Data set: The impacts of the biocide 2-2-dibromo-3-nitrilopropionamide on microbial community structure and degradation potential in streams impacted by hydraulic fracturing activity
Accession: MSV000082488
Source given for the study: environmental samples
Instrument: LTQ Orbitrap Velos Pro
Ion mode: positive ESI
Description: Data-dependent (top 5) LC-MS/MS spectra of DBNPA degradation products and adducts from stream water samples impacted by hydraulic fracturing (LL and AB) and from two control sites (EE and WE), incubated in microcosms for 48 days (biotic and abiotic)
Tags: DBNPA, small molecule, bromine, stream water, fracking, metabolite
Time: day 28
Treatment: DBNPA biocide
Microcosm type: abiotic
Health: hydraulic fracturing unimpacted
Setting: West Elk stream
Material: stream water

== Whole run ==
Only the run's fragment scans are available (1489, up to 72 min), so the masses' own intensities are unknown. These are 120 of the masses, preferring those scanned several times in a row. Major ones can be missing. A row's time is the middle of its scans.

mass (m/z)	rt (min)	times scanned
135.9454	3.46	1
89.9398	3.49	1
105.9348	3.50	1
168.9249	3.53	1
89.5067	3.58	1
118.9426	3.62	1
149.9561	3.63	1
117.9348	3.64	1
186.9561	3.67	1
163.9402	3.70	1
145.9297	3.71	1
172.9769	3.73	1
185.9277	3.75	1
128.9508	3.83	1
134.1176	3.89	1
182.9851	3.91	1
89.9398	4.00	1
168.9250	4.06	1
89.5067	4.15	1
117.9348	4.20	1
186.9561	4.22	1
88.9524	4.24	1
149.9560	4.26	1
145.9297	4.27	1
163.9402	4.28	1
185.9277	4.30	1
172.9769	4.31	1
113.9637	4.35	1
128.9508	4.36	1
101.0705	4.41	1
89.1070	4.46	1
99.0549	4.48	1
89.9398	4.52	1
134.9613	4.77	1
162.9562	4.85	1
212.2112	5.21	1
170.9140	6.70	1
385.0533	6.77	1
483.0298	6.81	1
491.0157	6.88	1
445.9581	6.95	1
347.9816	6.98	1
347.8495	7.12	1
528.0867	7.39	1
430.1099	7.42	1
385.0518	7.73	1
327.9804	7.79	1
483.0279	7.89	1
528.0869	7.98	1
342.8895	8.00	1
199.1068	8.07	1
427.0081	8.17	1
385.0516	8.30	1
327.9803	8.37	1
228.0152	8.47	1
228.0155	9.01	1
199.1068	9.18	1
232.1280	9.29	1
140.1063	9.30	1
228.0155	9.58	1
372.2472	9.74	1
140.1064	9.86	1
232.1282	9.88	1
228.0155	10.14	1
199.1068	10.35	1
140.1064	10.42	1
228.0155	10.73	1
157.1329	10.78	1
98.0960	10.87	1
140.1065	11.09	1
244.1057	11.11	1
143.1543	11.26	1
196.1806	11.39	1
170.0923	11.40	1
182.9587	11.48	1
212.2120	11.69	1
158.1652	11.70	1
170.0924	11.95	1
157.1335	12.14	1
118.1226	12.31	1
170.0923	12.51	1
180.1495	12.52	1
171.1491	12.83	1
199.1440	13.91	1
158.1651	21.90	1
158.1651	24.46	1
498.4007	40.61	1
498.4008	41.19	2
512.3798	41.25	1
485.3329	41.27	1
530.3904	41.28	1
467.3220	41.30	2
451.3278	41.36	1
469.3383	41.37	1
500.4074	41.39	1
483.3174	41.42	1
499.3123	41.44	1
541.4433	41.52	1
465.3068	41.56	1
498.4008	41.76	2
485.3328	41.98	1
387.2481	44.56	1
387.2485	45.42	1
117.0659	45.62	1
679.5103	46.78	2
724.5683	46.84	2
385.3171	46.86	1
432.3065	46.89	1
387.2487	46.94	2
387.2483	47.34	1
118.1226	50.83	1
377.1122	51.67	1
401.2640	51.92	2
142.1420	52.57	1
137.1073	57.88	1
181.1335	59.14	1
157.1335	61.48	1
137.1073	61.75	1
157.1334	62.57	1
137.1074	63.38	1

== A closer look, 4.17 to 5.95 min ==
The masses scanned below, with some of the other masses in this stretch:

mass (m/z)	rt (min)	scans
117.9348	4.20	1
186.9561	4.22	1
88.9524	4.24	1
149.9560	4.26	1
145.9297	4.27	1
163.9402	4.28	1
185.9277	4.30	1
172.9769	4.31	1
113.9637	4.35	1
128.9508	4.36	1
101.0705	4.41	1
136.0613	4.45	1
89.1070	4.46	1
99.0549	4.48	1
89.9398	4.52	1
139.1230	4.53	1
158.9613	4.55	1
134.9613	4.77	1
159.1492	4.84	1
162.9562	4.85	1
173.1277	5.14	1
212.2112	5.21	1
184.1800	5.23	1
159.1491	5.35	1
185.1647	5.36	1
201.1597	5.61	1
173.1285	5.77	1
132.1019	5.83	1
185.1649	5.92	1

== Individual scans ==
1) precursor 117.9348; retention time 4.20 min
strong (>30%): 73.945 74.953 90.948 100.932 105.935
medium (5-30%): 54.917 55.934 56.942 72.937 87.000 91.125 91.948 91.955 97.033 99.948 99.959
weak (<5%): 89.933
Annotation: Likely inorganic or metal-containing ion. Estimated probability 0.80.

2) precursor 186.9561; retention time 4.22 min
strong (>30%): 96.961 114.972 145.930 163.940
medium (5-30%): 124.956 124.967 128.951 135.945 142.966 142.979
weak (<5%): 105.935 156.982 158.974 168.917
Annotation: Likely inorganic or metal-containing ion. Estimated probability 0.80.

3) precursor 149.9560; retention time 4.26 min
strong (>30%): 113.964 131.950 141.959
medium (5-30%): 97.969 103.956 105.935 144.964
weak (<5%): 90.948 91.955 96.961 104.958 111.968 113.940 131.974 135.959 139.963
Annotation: Likely inorganic or metal-containing ion. Estimated probability 0.80.

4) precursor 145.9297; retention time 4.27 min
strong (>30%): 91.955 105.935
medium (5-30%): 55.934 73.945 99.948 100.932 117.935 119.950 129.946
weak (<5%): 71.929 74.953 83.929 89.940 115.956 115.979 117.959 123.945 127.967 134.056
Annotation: Likely inorganic or metal-containing ion. Estimated probability 0.80.

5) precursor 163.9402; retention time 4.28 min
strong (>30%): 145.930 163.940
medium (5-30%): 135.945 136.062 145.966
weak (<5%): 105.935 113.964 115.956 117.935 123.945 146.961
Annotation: Likely inorganic or metal-containing ion. Estimated probability 0.80.

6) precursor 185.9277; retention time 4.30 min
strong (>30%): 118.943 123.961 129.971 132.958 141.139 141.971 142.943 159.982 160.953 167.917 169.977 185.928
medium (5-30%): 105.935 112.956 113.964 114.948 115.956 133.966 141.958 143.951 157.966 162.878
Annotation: Likely inorganic or metal-containing ion. This scan alone may not settle the call. Estimated probability 0.78.

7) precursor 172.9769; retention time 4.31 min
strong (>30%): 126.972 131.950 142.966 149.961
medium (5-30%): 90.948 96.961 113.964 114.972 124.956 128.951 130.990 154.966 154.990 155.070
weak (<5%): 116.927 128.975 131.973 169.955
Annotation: Likely inorganic or metal-containing ion. Estimated probability 0.80.

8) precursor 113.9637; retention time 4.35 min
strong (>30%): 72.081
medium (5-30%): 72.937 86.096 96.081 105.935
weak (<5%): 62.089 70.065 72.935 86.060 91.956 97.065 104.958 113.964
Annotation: No formula scored well. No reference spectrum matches.

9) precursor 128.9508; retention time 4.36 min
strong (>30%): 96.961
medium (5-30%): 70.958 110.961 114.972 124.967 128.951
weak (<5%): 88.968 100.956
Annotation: Likely inorganic or metal-containing ion. Estimated probability 0.80.

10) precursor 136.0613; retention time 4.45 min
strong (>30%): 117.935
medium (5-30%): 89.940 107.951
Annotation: Ion formula probably C5H6N5+. Some main peaks are unassigned, so the spectrum may be mixed.

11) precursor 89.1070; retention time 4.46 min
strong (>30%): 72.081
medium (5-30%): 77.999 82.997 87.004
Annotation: Ion C4H13N2+, likely [M+H]+ of C4H12N2; structure open. Estimated probability 0.97. Likely class: Organonitrogen compounds.
Fragment ions: 72.081 C4H10N+ (loss of NH3)
Chance of each structure for C4H12N2 [M+H]+: 0.10 N-Ethylethylenediamine, CCNCCN; 0.10 Putrescine, NCCCCN; 0.80 other

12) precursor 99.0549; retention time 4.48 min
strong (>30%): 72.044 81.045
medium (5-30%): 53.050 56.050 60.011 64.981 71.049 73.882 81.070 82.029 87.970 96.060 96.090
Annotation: Ion C4H7N2O+, likely [M+H]+ of C4H6N2O; structure open. Estimated probability 0.96.
Fragment ions: 56.050 C3H6N+ (loss of HNCO); 72.044 C3H6NO+ (loss of HCN); 81.045 C4H5N2+ (loss of H2O); 82.029 C4H4NO+ (loss of NH3)
Chance of each structure for C4H6N2O [M+H]+: 0.11 1H-imidazol-5-ylmethanol, OCc1cnc[nH]1; 0.09 4,5-dihydropyrimidin-5-ol, OC1C=NC=NC1; 0.03 N-(cyanomethyl)acetamide, CC(=O)NCC#N; 0.77 other

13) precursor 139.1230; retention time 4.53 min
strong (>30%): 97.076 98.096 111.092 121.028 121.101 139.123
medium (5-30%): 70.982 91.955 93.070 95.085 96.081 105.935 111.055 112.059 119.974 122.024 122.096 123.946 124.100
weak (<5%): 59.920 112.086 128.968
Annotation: Ion formula C8H15N2+; adduct and structure open. Estimated probability 1.00.
Fragment ions: 93.070 C7H9+ (loss of CH6N2); 95.085 C7H11+ (loss of CH4N2); 96.081 C6H10N+ (loss of C2H5N); 97.076 C5H9N2+ (loss of C3H6); 98.096 C6H12N+ (loss of C2H3N); 111.092 C6H11N2+ (loss of C2H4); 122.096 C8H12N+ (loss of NH3); 139.123 precursor

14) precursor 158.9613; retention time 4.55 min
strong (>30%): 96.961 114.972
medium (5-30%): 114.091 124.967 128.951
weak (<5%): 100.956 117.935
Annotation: Likely salt cluster ion. Estimated probability 0.80.

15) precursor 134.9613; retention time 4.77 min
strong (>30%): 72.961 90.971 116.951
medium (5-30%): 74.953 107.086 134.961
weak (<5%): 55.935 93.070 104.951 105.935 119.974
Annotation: Likely inorganic or metal-containing ion. Estimated probability 0.80.

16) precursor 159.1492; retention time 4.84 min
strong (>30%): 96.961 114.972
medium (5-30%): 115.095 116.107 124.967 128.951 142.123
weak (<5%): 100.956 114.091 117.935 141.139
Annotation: Ion C8H19N2O+, likely [M+H]+ of C8H18N2O; structure open. Some main peaks are unassigned, so the spectrum may be mixed.

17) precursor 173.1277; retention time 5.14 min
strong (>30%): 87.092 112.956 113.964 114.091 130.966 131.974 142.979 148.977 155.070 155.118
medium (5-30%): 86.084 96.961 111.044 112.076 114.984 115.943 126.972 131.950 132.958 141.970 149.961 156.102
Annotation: Ion formula C8H17N2O2+; adduct and structure open. This scan alone may not settle the call. Some main peaks are unassigned, so the spectrum may be mixed.

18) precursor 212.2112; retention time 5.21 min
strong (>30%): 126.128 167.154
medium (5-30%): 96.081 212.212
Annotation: Ion C12H26N3+, likely [M+H]+ of C12H25N3; structure open. Estimated probability 0.97.
Fragment ions: 96.081 C6H10N+ (loss of C6H16N2); 126.128 C8H16N+ (loss of C4H10N2); 167.154 C10H19N2+ (loss of C2H7N); 212.212 precursor

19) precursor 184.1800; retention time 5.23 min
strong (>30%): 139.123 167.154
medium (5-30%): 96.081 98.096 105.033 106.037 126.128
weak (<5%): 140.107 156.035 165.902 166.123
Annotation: Ion formula C10H22N3+; adduct and structure open. Estimated probability 1.00.
Fragment ions: 96.081 C6H10N+ (loss of C4H12N2); 98.096 C6H12N+ (loss of C4H10N2); 126.128 C8H16N+ (loss of C2H6N2); 139.123 C8H15N2+ (loss of C2H7N); 167.154 C10H19N2+ (loss of NH3)

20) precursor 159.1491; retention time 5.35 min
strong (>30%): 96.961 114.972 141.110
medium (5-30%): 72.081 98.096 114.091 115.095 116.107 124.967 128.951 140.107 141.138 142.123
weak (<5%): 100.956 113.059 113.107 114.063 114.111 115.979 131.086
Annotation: Ion C8H19N2O+, likely [M+H]+ of C8H18N2O; structure open. Some main peaks are unassigned, so the spectrum may be mixed.

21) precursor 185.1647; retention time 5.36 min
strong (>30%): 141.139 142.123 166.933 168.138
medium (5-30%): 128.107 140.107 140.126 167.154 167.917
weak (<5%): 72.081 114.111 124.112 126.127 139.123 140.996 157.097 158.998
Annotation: Ion formula C10H21N2O+; adduct and structure open. Estimated probability 0.96.
Fragment ions: 72.081 C4H10N+ (loss of C6H11NO); 128.107 C7H14NO+ (loss of C3H7N); 139.123 C8H15N2+ (loss of C2H6O); 140.107 C8H14NO+ (loss of C2H7N); 141.139 C8H17N2+ (loss of C2H4O); 142.123 C8H16NO+ (loss of C2H5N); 167.154 C10H19N2+ (loss of H2O); 168.138 C10H18NO+ (loss of NH3)

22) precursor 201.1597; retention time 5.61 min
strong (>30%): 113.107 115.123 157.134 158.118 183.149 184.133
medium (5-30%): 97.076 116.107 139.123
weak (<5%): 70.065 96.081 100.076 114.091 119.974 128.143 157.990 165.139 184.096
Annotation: Ion C10H21N2O2+, likely [M+H]+ of C10H20N2O2; structure open. Estimated probability 0.88.
Fragment ions: 97.076 C5H9N2+ (loss of C5H12O2); 113.107 C6H13N2+ (loss of C4H8O2); 115.123 C6H15N2+ (loss of C4H6O2); 116.107 C6H14NO+ (loss of C4H7NO); 139.123 C8H15N2+ (loss of C2H6O2); 157.134 C8H17N2O+ (loss of C2H4O); 158.118 C8H16NO2+ (loss of C2H5N); 183.149 C10H19N2O+ (loss of H2O); 184.133 C10H18NO2+ (loss of NH3)

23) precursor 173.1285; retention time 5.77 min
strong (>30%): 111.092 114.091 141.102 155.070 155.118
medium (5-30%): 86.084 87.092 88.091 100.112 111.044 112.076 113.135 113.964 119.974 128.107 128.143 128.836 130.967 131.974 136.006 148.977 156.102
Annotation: Ion C8H17N2O2+, likely [M+H]+ of C8H16N2O2; structure open. This scan alone may not settle the call. Estimated probability 0.82.
Fragment ions: 87.092 C4H11N2+ (loss of C4H6O2); 100.112 C6H14N+ (loss of C2H3NO2); 111.092 C6H11N2+ (loss of C2H6O2); 112.076 C6H10NO+ (loss of C2H7NO); 114.091 C6H12NO+ (loss of C2H5NO); 128.107 C7H14NO+ (loss of CH3NO); 141.102 C7H13N2O+ (loss of CH4O); 155.118 C8H15N2O+ (loss of H2O); 156.102 C8H14NO2+ (loss of NH3)

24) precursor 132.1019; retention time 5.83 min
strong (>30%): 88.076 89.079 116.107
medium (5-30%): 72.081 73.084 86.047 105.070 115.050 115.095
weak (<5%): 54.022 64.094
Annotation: Ion C6H14NO2+, likely [M+H]+ of C6H13NO2; structure open. Some main peaks are unassigned, so the spectrum may be mixed.

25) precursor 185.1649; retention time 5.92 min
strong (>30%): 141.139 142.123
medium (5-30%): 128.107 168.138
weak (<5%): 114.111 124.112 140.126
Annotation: Ion formula C10H21N2O+; adduct and structure open. Estimated probability 0.99.
Fragment ions: 128.107 C7H14NO+ (loss of C3H7N); 141.139 C8H17N2+ (loss of C2H4O); 142.123 C8H16NO+ (loss of C2H5N); 168.138 C10H18NO+ (loss of NH3)

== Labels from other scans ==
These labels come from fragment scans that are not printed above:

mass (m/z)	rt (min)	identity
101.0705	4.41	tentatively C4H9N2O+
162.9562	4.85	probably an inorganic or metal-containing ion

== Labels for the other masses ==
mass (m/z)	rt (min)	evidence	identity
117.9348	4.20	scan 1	probably an inorganic or metal-containing ion
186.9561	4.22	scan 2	probably an inorganic or metal-containing ion
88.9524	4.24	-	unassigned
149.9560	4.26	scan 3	probably an inorganic or metal-containing ion
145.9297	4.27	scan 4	probably an inorganic or metal-containing ion
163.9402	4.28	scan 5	probably an inorganic or metal-containing ion
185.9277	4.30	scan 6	probably an inorganic or metal-containing ion
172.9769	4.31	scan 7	probably an inorganic or metal-containing ion
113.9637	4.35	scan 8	unassigned
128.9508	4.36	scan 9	probably an inorganic or metal-containing ion
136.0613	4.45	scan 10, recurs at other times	tentatively C5H6N5+ (the spectrum may be mixed) (perhaps background, or a peak's tail)
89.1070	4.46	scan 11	probably C4H12N2 [M+H]+
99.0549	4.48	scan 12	probably C4H6N2O [M+H]+
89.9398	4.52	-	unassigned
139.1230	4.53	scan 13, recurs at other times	C8H15N2+ (perhaps background, or a peak's tail)
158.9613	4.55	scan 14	probably a salt cluster ion
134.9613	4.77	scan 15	probably an inorganic or metal-containing ion
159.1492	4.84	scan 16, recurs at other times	probably C8H18N2O [M+H]+ (the spectrum may be mixed) (perhaps background, or a peak's tail)
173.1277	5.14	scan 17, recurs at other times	probably C8H17N2O2+ (the spectrum may be mixed) (perhaps background, or a peak's tail)
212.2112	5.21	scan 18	probably C12H25N3 [M+H]+
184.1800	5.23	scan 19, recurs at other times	C10H22N3+ (perhaps background, or a peak's tail)
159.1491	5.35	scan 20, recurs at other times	probably C8H18N2O [M+H]+ (the spectrum may be mixed) (perhaps background, or a peak's tail)
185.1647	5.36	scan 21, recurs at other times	C10H21N2O+ (perhaps background, or a peak's tail)
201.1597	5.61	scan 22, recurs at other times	probably C10H20N2O2 [M+H]+ (perhaps background, or a peak's tail)
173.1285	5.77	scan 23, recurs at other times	probably C8H16N2O2 [M+H]+ (perhaps background, or a peak's tail)
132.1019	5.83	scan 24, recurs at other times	probably C6H13NO2 [M+H]+ (the spectrum may be mixed) (perhaps background, or a peak's tail)
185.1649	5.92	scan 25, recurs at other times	C10H21N2O+ (perhaps background, or a peak's tail)